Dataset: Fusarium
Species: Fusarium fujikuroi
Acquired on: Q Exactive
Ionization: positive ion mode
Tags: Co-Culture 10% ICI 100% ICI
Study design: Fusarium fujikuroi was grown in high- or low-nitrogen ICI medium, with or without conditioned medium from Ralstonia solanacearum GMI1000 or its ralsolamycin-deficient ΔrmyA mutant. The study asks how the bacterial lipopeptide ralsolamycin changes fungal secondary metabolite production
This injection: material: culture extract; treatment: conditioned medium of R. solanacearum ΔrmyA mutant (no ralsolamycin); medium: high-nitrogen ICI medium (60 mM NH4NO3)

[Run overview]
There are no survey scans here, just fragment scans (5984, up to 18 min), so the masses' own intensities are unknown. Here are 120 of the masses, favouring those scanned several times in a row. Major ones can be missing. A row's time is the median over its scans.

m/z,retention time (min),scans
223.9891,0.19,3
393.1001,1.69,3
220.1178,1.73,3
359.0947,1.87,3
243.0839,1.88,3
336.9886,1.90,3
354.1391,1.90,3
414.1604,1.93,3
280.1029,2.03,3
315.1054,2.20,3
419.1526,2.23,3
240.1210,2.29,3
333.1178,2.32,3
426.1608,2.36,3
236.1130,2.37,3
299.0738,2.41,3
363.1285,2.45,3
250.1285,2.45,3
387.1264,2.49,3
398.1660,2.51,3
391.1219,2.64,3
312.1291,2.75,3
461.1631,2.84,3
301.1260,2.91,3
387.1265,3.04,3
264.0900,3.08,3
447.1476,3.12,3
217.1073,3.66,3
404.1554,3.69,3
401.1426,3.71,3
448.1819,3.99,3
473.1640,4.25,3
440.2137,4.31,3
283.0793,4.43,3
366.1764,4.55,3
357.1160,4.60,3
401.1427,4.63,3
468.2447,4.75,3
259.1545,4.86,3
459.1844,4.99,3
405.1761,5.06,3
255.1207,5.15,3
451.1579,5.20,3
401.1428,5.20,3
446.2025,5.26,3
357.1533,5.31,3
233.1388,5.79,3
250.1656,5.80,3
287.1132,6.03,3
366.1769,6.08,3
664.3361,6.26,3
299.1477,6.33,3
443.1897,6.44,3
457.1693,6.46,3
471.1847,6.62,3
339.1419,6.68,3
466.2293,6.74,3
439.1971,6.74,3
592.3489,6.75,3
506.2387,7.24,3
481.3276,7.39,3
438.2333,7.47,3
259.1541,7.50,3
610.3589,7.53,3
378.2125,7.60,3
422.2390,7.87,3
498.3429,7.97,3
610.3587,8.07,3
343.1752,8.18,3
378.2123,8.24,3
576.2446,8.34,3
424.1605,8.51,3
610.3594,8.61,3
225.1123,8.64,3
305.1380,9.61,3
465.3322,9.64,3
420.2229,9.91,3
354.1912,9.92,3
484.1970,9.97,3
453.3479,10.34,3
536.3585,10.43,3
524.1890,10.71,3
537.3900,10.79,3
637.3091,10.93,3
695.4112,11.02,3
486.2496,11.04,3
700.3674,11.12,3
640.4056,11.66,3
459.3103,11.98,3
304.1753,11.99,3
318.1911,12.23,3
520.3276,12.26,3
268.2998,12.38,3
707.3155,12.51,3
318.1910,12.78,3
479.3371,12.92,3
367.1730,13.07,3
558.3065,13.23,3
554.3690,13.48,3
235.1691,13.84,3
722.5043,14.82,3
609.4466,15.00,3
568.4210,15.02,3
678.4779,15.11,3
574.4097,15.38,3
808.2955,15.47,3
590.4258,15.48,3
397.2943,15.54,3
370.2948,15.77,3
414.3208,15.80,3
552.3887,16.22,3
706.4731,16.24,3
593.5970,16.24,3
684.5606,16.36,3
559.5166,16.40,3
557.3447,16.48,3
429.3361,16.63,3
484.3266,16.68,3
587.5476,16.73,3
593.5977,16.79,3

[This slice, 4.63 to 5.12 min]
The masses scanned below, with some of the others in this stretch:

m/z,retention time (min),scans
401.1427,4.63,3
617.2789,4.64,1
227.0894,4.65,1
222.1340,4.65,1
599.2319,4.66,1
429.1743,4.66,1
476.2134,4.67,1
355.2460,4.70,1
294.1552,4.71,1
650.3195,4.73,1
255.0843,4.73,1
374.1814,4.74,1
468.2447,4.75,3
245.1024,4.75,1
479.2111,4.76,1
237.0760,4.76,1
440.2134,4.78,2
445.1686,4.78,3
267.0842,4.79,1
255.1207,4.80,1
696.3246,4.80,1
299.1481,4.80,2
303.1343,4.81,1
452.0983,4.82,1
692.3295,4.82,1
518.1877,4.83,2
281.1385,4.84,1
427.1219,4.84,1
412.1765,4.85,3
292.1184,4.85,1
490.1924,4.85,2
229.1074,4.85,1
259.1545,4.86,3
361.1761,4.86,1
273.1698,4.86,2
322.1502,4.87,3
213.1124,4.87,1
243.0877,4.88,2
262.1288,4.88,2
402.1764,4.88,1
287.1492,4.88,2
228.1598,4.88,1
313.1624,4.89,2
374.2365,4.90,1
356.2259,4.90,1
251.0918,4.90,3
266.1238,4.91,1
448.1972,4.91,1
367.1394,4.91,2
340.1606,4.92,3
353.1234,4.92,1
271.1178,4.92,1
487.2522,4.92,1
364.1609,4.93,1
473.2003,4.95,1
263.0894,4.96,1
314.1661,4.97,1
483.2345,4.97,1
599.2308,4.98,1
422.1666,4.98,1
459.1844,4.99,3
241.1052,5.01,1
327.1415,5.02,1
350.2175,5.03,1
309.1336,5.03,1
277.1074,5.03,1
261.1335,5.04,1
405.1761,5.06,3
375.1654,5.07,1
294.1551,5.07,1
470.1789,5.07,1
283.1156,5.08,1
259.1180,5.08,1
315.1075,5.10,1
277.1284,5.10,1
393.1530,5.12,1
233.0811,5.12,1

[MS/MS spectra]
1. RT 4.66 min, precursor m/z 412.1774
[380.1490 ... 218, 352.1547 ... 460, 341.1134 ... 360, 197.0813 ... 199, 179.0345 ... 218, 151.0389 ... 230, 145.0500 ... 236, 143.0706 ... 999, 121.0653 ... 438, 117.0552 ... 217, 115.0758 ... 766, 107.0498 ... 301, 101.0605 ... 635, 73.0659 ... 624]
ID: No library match. Tentative formulas, best first: C23H26NO6+, score 0.18. By mass alone: 117.0552 C5H9O3+, 101.0605 C5H9O2+, 73.0659 C4H9O+.

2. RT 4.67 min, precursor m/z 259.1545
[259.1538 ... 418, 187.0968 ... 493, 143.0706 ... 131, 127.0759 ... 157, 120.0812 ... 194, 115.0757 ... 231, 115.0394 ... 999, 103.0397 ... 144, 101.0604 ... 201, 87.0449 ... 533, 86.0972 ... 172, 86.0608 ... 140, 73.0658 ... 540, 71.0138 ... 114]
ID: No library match. No formula scored well. By mass alone: 120.0812 C8H10N+, 115.0394 C5H7O3+, 103.0397 C4H7O3+, 101.0604 C5H9O2+, 87.0449 C4H7O2+, 86.0972 C5H12N+, 86.0608 C4H8NO+, 73.0658 C4H9O+, 71.0138 C3H3O2+.

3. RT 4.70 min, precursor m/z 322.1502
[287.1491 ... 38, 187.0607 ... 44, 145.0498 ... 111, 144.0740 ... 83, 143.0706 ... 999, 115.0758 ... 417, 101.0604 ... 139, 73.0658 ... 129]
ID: Tentative composition C13H24NO8+.
Peak formulas, by exact mass:
  73.0658 C4H9O+
  101.0604 C5H9O2+
  115.0758 C6H11O2+
  145.0498 C6H9O4+
  187.0607 C8H11O5+

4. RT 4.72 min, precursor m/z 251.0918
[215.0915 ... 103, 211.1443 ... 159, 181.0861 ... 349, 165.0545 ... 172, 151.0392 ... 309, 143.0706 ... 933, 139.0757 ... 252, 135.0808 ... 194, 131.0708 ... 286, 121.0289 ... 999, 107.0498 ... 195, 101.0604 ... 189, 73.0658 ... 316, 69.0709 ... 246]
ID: Tentative composition C13H15O5+.
Peak formulas, by exact mass:
  69.0709 C5H9+
  73.0658 C4H9O+
  101.0604 C5H9O2+
  107.0498 C7H7O+
  121.0289 C7H5O2+
  131.0708 C6H11O3+
  135.0808 C9H11O+
  139.0757 C8H11O2+
  151.0392 C8H7O3+
  165.0545 C9H9O3+
  181.0861 C10H13O3+

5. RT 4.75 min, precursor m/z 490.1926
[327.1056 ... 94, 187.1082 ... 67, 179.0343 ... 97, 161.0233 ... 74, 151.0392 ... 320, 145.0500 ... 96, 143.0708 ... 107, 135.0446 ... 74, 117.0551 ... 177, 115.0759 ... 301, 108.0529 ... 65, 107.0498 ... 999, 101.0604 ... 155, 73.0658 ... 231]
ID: Tentative composition C21H32NO12+.
Peak formulas, by exact mass:
  73.0658 C4H9O+
  101.0604 C5H9O2+
  107.0498 C7H7O+
  115.0759 C6H11O2+
  117.0551 C5H9O3+
  135.0446 C8H7O2+
  145.0500 C6H9O4+
  151.0392 C8H7O3+
  161.0233 C9H5O3+
  179.0343 C9H7O4+

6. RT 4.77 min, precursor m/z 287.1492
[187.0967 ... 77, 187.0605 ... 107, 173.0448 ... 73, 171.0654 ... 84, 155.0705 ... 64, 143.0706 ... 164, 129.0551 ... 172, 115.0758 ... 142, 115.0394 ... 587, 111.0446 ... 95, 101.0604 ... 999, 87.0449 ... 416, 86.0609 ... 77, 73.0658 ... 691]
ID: Level 4: C14H22O6 | [M+H]+.
Peak formulas, by exact mass:
  73.0658 C4H9O+
  87.0449 C4H7O2+
  101.0604 C5H9O2+
  111.0446 C6H7O2+
  115.0394 C5H7O3+
  115.0758 C6H11O2+
  129.0551 C6H9O3+
  155.0705 C8H11O3+
  171.0654 C8H11O4+
  173.0448 C7H9O5+
  187.0605 C8H11O5+
  187.0967 C9H15O4+

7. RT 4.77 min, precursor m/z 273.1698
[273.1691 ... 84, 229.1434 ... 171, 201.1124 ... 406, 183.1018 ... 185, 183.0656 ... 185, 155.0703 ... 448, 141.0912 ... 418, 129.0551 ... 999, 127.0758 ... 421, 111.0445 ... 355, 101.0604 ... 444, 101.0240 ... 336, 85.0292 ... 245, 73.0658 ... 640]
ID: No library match. Tentative formulas, best first: C14H25O5+, score 0.76. Top candidate: [M+H]+ of C14H24O5. If C14H25O5+: peaks explained: 229.1434 C12H21O4+, 201.1124 C10H17O4+, 183.1018 C10H15O3+, 155.0703 C8H11O3+, 141.0912 C8H13O2+, 129.0551 C6H9O3+, 127.0758 C7H11O2+, 111.0445 C6H7O2+, 101.0604 C5H9O2+, 101.0240 C4H5O3+, 85.0292 C4H5O2+, 73.0658 C4H9O+.

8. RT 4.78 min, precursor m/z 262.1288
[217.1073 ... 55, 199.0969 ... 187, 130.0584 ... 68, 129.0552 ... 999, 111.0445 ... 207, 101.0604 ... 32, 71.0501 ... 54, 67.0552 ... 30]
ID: Ion C11H20NO6+, likely [M+NH4]+ of C11H16O6; structure open.
Peak formulas, by exact mass:
  71.0501 C4H7O+
  111.0445 C6H7O2+
  129.0552 C6H9O3+
  199.0969 C10H15O4+
  217.1073 C10H17O5+

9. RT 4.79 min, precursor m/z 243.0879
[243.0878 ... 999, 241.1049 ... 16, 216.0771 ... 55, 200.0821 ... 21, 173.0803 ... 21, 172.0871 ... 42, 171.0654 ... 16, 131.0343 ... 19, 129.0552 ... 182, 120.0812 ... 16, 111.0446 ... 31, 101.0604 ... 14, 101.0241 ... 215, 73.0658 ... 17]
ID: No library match. No formula scored well. Neutral losses: HCN to 216.0771. By mass alone: 172.0871 C10H10N3+, 120.0812 C8H10N+, 101.0604 C5H9O2+, 101.0241 C4H5O3+, 73.0658 C4H9O+.

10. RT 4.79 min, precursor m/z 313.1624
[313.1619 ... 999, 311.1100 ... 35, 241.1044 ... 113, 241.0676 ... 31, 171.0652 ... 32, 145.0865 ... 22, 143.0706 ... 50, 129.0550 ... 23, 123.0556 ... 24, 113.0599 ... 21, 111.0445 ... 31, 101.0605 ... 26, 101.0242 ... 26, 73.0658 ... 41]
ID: Tentative composition C14H26NaO6+. Class: Fatty Acyls.
Peak formulas, by exact mass:
  73.0658 C4H9O+
  101.0242 C4H5O3+
  101.0605 C5H9O2+
  111.0445 C6H7O2+
  113.0599 C6H9O2+
  129.0550 C6H9O3+
  145.0865 C7H13O3+
  171.0652 C8H11O4+
  241.1044 C10H18NaO5+
  313.1619 C14H26NaO6+ precursor

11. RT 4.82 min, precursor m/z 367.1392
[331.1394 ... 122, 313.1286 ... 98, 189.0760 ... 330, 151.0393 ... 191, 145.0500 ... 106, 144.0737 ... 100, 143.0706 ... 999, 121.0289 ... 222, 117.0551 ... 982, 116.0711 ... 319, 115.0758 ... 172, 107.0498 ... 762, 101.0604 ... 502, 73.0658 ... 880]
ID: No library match. Tentative formulas, best first: C19H19N4O4+, score 0.14. By mass alone: 117.0551 C5H9O3+, 116.0711 C5H10NO2+, 101.0604 C5H9O2+, 73.0658 C4H9O+.

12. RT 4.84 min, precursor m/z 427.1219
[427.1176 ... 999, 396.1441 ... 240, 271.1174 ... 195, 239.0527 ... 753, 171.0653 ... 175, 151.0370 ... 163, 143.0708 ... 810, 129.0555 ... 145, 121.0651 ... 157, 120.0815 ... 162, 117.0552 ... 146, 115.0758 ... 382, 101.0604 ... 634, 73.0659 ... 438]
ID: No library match. No formula scored well. By mass alone: 129.0555 C6H9O3+, 120.0815 C8H10N+, 117.0552 C5H9O3+, 101.0604 C5H9O2+, 73.0659 C4H9O+.

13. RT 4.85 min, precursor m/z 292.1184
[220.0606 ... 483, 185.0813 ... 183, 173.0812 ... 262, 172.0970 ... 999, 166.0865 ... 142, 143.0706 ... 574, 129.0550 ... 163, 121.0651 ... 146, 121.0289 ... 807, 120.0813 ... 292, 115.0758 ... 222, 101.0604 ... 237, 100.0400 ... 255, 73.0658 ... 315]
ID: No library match. Tentative formulas, best first: C15H18NO5+, score 0.79. Top candidate: [M+H]+ of C15H17NO5. If C15H18NO5+: fragment formulas: 220.0606 C11H10NO4+, 185.0813 C9H13O4+, 173.0812 C8H13O4+, 172.0970 C8H14NO3+, 166.0865 C9H12NO2+, 129.0550 C6H9O3+, 121.0651 C8H9O+, 121.0289 C7H5O2+, 120.0813 C8H10N+, 115.0758 C6H11O2+, 101.0604 C5H9O2+, 100.0400 C4H6NO2+, 73.0658 C4H9O+.

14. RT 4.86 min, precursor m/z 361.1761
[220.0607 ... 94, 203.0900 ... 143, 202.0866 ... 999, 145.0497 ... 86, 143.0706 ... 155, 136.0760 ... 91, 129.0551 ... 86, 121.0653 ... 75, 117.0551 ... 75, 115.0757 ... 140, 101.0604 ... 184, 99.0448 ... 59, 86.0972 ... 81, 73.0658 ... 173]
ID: Tentative composition C19H25N2O5+.
Peak formulas, by exact mass:
  73.0658 C4H9O+
  86.0972 C5H12N+
  99.0448 C5H7O2+
  101.0604 C5H9O2+
  115.0757 C6H11O2+
  117.0551 C5H9O3+
  121.0653 C8H9O+
  129.0551 C6H9O3+
  136.0760 C8H10NO+
  145.0497 C6H9O4+
  202.0866 C12H12NO2+
  220.0607 C11H10NO4+

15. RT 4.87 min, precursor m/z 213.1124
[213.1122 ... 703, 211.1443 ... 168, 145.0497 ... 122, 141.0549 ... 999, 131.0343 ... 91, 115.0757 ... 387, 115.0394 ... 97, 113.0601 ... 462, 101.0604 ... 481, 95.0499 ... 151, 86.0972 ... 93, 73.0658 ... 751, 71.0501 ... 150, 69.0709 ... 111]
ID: Tentative composition C11H17O4+. The call may need more than this one scan.
Peak formulas, by exact mass:
  69.0709 C5H9+
  71.0501 C4H7O+
  73.0658 C4H9O+
  95.0499 C6H7O+
  101.0604 C5H9O2+
  113.0601 C6H9O2+
  115.0394 C5H7O3+
  115.0757 C6H11O2+
  131.0343 C5H7O4+
  141.0549 C7H9O3+
  145.0497 C6H9O4+
  213.1122 C11H17O4+ precursor

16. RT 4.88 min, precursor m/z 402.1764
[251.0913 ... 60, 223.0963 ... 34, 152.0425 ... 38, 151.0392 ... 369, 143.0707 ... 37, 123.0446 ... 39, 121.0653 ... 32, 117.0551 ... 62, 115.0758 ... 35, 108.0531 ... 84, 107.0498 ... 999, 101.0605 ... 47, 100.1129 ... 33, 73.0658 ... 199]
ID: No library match. Tentative formulas, best first: C18H28NO9+, score 0.75. Top candidate: [M+NH4]+ of C18H24O9. If C18H28NO9+: fragment formulas: 251.0913 C13H15O5+, 151.0392 C8H7O3+, 117.0551 C5H9O3+, 107.0498 C7H7O+, 101.0605 C5H9O2+, 73.0658 C4H9O+.

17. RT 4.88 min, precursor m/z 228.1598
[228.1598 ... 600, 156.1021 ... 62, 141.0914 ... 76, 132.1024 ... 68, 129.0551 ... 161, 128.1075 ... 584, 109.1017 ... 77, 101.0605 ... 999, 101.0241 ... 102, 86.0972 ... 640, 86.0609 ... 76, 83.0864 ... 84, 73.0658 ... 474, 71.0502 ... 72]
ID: Tentative composition C12H22NO3+. The call may need more than this one scan.
Peak formulas, by exact mass:
  71.0502 C4H7O+
  73.0658 C4H9O+
  83.0864 C6H11+
  86.0609 C4H8NO+
  86.0972 C5H12N+
  101.0241 C4H5O3+
  101.0605 C5H9O2+
  109.1017 C8H13+
  128.1075 C7H14NO+
  129.0551 C6H9O3+
  132.1024 C6H14NO2+
  141.0914 C8H13O2+
  156.1021 C8H14NO2+
  228.1598 C12H22NO3+ precursor

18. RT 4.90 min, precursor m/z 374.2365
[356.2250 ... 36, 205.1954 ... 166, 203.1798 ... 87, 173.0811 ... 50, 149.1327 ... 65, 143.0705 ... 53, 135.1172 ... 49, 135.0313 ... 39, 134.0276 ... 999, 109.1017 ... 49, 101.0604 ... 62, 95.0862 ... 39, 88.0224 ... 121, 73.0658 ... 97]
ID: Tentative composition C19H36NO4S+.
Peak formulas, by exact mass:
  73.0658 C4H9O+
  88.0224 C3H6NS+
  101.0604 C5H9O2+
  109.1017 C8H13+
  134.0276 C4H8NO2S+
  135.1172 C10H15+
  149.1327 C11H17+
  173.0811 C8H13O4+
  203.1798 C15H23+
  205.1954 C15H25+

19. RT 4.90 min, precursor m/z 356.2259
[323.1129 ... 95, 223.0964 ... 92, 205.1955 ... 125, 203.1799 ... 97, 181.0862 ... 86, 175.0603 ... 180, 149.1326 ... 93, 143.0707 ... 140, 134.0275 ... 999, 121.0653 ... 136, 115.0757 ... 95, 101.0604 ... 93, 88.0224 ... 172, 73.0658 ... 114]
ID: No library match. Tentative formulas, best first: C19H34NO3S+, score 0.29. By mass alone: 149.1326 C11H17+, 101.0604 C5H9O2+, 73.0658 C4H9O+.

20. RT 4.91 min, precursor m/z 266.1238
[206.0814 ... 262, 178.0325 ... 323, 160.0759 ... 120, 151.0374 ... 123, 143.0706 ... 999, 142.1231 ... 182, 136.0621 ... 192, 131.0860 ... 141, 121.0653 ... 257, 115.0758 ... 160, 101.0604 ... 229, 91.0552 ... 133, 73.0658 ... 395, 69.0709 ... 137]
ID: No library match. No formula scored well. By mass alone: 101.0604 C5H9O2+, 91.0552 C7H7+, 73.0658 C4H9O+, 69.0709 C5H9+.

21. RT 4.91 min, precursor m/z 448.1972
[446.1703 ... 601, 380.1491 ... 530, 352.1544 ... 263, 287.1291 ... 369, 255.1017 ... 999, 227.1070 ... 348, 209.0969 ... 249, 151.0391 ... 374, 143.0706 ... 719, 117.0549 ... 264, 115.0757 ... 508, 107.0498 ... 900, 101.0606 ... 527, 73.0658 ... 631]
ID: Ion C23H30NO8+, likely [M+H]+ of C23H29NO8; structure open.
Peak formulas, by exact mass:
  73.0658 C4H9O+
  101.0606 C5H9O2+
  107.0498 C7H7O+
  115.0757 C6H11O2+
  117.0549 C5H9O3+
  151.0391 C8H7O3+
  209.0969 C15H13O+
  227.1070 C15H15O2+
  255.1017 C16H15O3+
  287.1291 C17H19O4+
  352.1544 C21H22NO4+
  380.1491 C22H22NO5+

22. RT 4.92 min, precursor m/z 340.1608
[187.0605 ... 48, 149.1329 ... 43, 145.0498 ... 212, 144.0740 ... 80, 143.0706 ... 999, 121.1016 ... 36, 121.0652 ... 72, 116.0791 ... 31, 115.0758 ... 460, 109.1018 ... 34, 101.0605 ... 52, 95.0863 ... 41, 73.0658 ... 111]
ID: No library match. Tentative formulas, best first: C13H26NO9+, score 0.62. Top candidate: [M+NH4]+ of C13H22O9. If C13H26NO9+: assigned ions: 187.0605 C8H11O5+, 149.1329 C11H17+, 145.0498 C6H9O4+, 121.0652 C8H9O+, 115.0758 C6H11O2+, 101.0605 C5H9O2+, 95.0863 C7H11+, 73.0658 C4H9O+.

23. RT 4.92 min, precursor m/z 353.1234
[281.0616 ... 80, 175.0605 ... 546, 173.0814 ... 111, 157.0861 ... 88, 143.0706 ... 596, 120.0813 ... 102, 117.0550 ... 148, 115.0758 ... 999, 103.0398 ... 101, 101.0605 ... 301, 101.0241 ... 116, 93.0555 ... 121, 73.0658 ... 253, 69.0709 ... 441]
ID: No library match. Tentative formulas, best first: C17H21O8+, score 0.78. Top candidate: [M+H]+ of C17H20O8. If C17H21O8+: assigned product ions: 175.0605 C7H11O5+, 173.0814 C8H13O4+, 157.0861 C8H13O3+, 117.0550 C5H9O3+, 115.0758 C6H11O2+, 103.0398 C4H7O3+, 101.0605 C5H9O2+, 101.0241 C4H5O3+, 93.0555 C3H9O3+, 73.0658 C4H9O+, 69.0709 C5H9+.

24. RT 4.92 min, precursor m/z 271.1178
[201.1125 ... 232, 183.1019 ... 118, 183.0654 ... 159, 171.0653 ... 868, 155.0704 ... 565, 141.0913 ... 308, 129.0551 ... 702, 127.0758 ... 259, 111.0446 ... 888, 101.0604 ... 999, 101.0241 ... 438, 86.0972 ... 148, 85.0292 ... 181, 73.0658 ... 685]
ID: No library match. No formula scored well. By mass alone: 101.0604 C5H9O2+, 101.0241 C4H5O3+, 86.0972 C5H12N+, 85.0292 C4H5O2+, 73.0658 C4H9O+.

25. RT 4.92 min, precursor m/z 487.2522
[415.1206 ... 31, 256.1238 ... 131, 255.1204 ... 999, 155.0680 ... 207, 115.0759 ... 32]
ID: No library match. Tentative formulas, best first: C22H40NaO10+, score 0.18.

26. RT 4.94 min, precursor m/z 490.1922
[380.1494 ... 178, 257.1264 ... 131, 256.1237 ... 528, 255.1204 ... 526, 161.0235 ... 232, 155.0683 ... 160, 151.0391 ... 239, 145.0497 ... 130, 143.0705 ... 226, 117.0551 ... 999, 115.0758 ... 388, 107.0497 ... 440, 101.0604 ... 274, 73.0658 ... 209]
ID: Tentative composition C21H32NO12+. Another ion of the same compound would help confirm this.
Peak formulas, by exact mass:
  73.0658 C4H9O+
  101.0604 C5H9O2+
  107.0497 C7H7O+
  115.0758 C6H11O2+
  117.0551 C5H9O3+
  145.0497 C6H9O4+
  151.0391 C8H7O3+
  161.0235 C9H5O3+
  380.1494 C19H24O8+•

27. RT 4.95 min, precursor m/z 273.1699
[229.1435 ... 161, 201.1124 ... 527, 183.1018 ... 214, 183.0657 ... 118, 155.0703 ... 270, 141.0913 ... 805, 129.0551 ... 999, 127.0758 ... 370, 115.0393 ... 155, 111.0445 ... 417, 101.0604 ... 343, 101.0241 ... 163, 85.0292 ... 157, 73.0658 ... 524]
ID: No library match. Tentative formulas, best first: C14H25O5+, score 0.79. Top candidate: [M+H]+ of C14H24O5. If C14H25O5+: fragment formulas: 229.1435 C12H21O4+, 201.1124 C10H17O4+, 183.1018 C10H15O3+, 155.0703 C8H11O3+, 141.0913 C8H13O2+, 129.0551 C6H9O3+, 127.0758 C7H11O2+, 115.0393 C5H7O3+, 111.0445 C6H7O2+, 101.0604 C5H9O2+, 101.0241 C4H5O3+, 85.0292 C4H5O2+, 73.0658 C4H9O+.

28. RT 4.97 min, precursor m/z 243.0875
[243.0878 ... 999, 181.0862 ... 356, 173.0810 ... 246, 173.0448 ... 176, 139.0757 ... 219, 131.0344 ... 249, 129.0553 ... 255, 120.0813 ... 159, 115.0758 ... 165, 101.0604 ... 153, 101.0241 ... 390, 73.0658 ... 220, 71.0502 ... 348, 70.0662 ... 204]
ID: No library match. No formula scored well. By mass alone: 120.0813 C8H10N+, 101.0604 C5H9O2+, 101.0241 C4H5O3+, 73.0658 C4H9O+, 71.0502 C4H7O+, 70.0662 C4H8N+.

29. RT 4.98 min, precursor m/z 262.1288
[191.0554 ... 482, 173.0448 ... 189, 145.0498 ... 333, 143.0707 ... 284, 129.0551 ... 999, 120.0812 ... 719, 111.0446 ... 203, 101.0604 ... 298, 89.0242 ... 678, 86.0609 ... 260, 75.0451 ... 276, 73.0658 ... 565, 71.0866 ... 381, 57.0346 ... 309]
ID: Tentative composition C11H20NO6+. A better scan would help confirm this.
Peak formulas, by exact mass:
  57.0346 C3H5O+
  71.0866 C5H11+
  73.0658 C4H9O+
  75.0451 C3H7O2+
  89.0242 C3H5O3+
  101.0604 C5H9O2+
  111.0446 C6H7O2+
  129.0551 C6H9O3+
  145.0498 C6H9O4+
  173.0448 C7H9O5+
  191.0554 C7H11O6+

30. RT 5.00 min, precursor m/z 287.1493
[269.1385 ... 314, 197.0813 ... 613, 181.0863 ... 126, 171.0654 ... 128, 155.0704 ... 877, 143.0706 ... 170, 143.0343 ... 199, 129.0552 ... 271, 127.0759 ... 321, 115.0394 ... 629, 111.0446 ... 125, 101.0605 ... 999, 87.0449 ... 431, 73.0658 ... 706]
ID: Tentative composition C14H23O6+. The call may need more than this one scan.
Peak formulas, by exact mass:
  73.0658 C4H9O+
  87.0449 C4H7O2+
  101.0605 C5H9O2+
  111.0446 C6H7O2+
  115.0394 C5H7O3+
  127.0759 C7H11O2+
  129.0552 C6H9O3+
  143.0343 C6H7O4+
  155.0704 C8H11O3+
  171.0654 C8H11O4+
  181.0863 C10H13O3+
  197.0813 C10H13O4+
  269.1385 C14H21O5+

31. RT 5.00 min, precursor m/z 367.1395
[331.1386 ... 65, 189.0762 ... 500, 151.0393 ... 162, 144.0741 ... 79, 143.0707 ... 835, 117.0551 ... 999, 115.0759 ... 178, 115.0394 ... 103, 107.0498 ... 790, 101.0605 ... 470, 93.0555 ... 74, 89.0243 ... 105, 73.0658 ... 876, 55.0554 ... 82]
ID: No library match. Tentative formulas, best first: C18H23O8+, score 0.55; C19H19N4O4+, score 0.39. Top candidate: [M+H]+ of C18H22O8. If C18H23O8+: fragments: 189.0762 C8H13O5+, 151.0393 C8H7O3+, 117.0551 C5H9O3+, 115.0759 C6H11O2+, 115.0394 C5H7O3+, 107.0498 C7H7O+, 101.0605 C5H9O2+, 93.0555 C3H9O3+, 89.0243 C3H5O3+, 73.0658 C4H9O+, 55.0554 C4H7+.

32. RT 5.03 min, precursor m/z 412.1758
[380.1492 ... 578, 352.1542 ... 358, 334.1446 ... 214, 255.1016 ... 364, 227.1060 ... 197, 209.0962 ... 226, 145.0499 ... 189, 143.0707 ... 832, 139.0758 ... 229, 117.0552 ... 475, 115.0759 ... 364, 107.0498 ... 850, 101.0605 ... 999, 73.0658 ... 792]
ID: Tentative composition C23H26NO6+. Another ion of the same compound would help confirm this.
Peak formulas, by exact mass:
  73.0658 C4H9O+
  101.0605 C5H9O2+
  107.0498 C7H7O+
  115.0759 C6H11O2+
  117.0552 C5H9O3+
  139.0758 C8H11O2+
  145.0499 C6H9O4+
  209.0962 C15H13O+
  255.1016 C16H15O3+
  334.1446 C21H20NO3+
  352.1542 C21H22NO4+
  380.1492 C22H22NO5+

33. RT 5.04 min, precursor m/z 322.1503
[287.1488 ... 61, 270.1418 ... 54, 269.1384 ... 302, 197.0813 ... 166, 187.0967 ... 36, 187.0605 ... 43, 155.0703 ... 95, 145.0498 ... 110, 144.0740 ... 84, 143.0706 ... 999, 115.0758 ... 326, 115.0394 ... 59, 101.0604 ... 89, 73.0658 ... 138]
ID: Tentative composition C13H24NO8+.
Peak formulas, by exact mass:
  73.0658 C4H9O+
  101.0604 C5H9O2+
  115.0394 C5H7O3+
  115.0758 C6H11O2+
  145.0498 C6H9O4+
  155.0703 C8H11O3+
  187.0605 C8H11O5+
  197.0813 C10H13O4+

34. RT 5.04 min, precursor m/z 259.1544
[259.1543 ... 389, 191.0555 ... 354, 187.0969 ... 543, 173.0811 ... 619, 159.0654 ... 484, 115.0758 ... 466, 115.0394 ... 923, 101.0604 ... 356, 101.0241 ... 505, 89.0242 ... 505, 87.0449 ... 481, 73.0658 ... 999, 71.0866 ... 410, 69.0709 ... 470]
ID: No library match. No formula scored well. By mass alone: 115.0394 C5H7O3+, 101.0604 C5H9O2+, 101.0241 C4H5O3+, 89.0242 C3H5O3+, 87.0449 C4H7O2+, 73.0658 C4H9O+, 71.0866 C5H11+, 69.0709 C5H9+.

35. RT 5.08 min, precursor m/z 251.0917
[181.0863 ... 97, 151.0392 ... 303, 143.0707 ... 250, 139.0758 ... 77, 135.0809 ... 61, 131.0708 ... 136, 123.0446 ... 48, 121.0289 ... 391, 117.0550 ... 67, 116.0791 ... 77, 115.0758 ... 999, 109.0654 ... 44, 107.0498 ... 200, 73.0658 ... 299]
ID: Tentative composition C13H15O5+.
Peak formulas, by exact mass:
  73.0658 C4H9O+
  107.0498 C7H7O+
  109.0654 C7H9O+
  115.0758 C6H11O2+
  117.0550 C5H9O3+
  121.0289 C7H5O2+
  123.0446 C7H7O2+
  131.0708 C6H11O3+
  135.0809 C9H11O+
  139.0758 C8H11O2+
  151.0392 C8H7O3+
  181.0863 C10H13O3+

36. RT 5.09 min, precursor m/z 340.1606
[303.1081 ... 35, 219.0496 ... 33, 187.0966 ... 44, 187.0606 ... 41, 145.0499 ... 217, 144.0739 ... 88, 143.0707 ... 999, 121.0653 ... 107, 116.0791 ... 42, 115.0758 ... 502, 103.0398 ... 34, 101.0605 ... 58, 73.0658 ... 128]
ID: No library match. Tentative formulas, best first: C13H26NO9+, score 0.58. Top candidate: [M+NH4]+ of C13H22O9. If C13H26NO9+: fragment formulas: 187.0966 C9H15O4+, 187.0606 C8H11O5+, 145.0499 C6H9O4+, 121.0653 C8H9O+, 115.0758 C6H11O2+, 101.0605 C5H9O2+, 73.0658 C4H9O+.

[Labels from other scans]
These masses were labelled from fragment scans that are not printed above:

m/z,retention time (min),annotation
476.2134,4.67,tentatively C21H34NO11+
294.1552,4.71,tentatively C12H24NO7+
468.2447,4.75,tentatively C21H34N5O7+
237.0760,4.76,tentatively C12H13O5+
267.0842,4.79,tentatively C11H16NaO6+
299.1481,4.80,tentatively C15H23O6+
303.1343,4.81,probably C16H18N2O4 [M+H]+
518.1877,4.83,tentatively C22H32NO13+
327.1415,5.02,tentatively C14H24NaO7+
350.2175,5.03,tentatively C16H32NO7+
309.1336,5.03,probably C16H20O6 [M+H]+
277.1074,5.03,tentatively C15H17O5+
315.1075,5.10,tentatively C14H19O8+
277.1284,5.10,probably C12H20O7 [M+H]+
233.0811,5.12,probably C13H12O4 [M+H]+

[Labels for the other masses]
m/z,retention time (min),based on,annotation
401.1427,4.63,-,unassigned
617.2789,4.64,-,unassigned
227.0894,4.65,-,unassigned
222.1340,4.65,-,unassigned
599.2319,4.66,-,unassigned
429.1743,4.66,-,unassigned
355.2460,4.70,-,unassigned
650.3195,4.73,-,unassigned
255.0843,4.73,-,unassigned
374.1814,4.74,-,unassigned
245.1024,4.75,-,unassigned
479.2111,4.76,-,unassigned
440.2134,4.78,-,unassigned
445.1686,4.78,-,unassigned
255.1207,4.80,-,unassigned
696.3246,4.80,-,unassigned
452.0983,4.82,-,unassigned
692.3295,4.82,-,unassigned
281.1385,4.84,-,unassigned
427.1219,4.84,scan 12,unassigned
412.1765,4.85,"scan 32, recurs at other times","tentatively C23H26NO6+ (perhaps background, or a peak's tail)"
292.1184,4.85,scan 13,unassigned
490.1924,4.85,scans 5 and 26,tentatively C21H32NO12+
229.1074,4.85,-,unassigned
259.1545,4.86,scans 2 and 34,unassigned
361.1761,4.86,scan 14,tentatively C19H25N2O5+
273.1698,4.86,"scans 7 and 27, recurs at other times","unassigned (perhaps background, or a peak's tail)"
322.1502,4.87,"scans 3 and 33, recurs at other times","tentatively C13H24NO8+ (perhaps background, or a peak's tail)"
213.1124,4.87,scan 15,tentatively C11H17O4+
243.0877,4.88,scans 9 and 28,unassigned
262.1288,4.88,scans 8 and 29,probably C11H16O6 [M+NH4]+
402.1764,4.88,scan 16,unassigned
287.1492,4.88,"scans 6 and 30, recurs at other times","probably C14H22O6 [M+H]+ (perhaps background, or a peak's tail)"
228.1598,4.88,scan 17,tentatively C12H22NO3+
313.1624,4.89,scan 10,tentatively C14H26NaO6+
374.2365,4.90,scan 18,tentatively C19H36NO4S+
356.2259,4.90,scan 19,unassigned
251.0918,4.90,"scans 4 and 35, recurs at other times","tentatively C13H15O5+ (perhaps background, or a peak's tail)"
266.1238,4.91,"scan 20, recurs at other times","unassigned (perhaps background, or a peak's tail)"
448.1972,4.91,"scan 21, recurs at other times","probably C23H29NO8 [M+H]+ (perhaps background, or a peak's tail)"
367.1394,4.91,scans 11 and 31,unassigned
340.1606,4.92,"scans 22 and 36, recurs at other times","unassigned (perhaps background, or a peak's tail)"
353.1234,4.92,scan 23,unassigned
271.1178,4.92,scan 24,unassigned
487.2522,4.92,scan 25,unassigned
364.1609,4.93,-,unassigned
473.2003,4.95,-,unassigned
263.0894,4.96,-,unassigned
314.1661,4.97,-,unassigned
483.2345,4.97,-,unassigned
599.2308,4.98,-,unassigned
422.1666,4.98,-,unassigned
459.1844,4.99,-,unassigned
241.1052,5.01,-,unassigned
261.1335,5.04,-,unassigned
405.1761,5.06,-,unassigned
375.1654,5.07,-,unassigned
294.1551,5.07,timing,probably [M+NH4]+ of the molecule that gives 277.1284 (C12H20O7)
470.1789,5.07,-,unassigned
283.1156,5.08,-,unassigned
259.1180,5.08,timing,probably [M+H-H2O]+ of the molecule that gives 277.1284 (C12H20O7)
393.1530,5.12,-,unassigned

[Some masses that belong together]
- At 5.10 min, 3 masses probably come from one molecule, C12H20O7: 277.1284 [M+H]+, 294.1551 [M+NH4]+ and 259.1180 [M+H-H2O]+.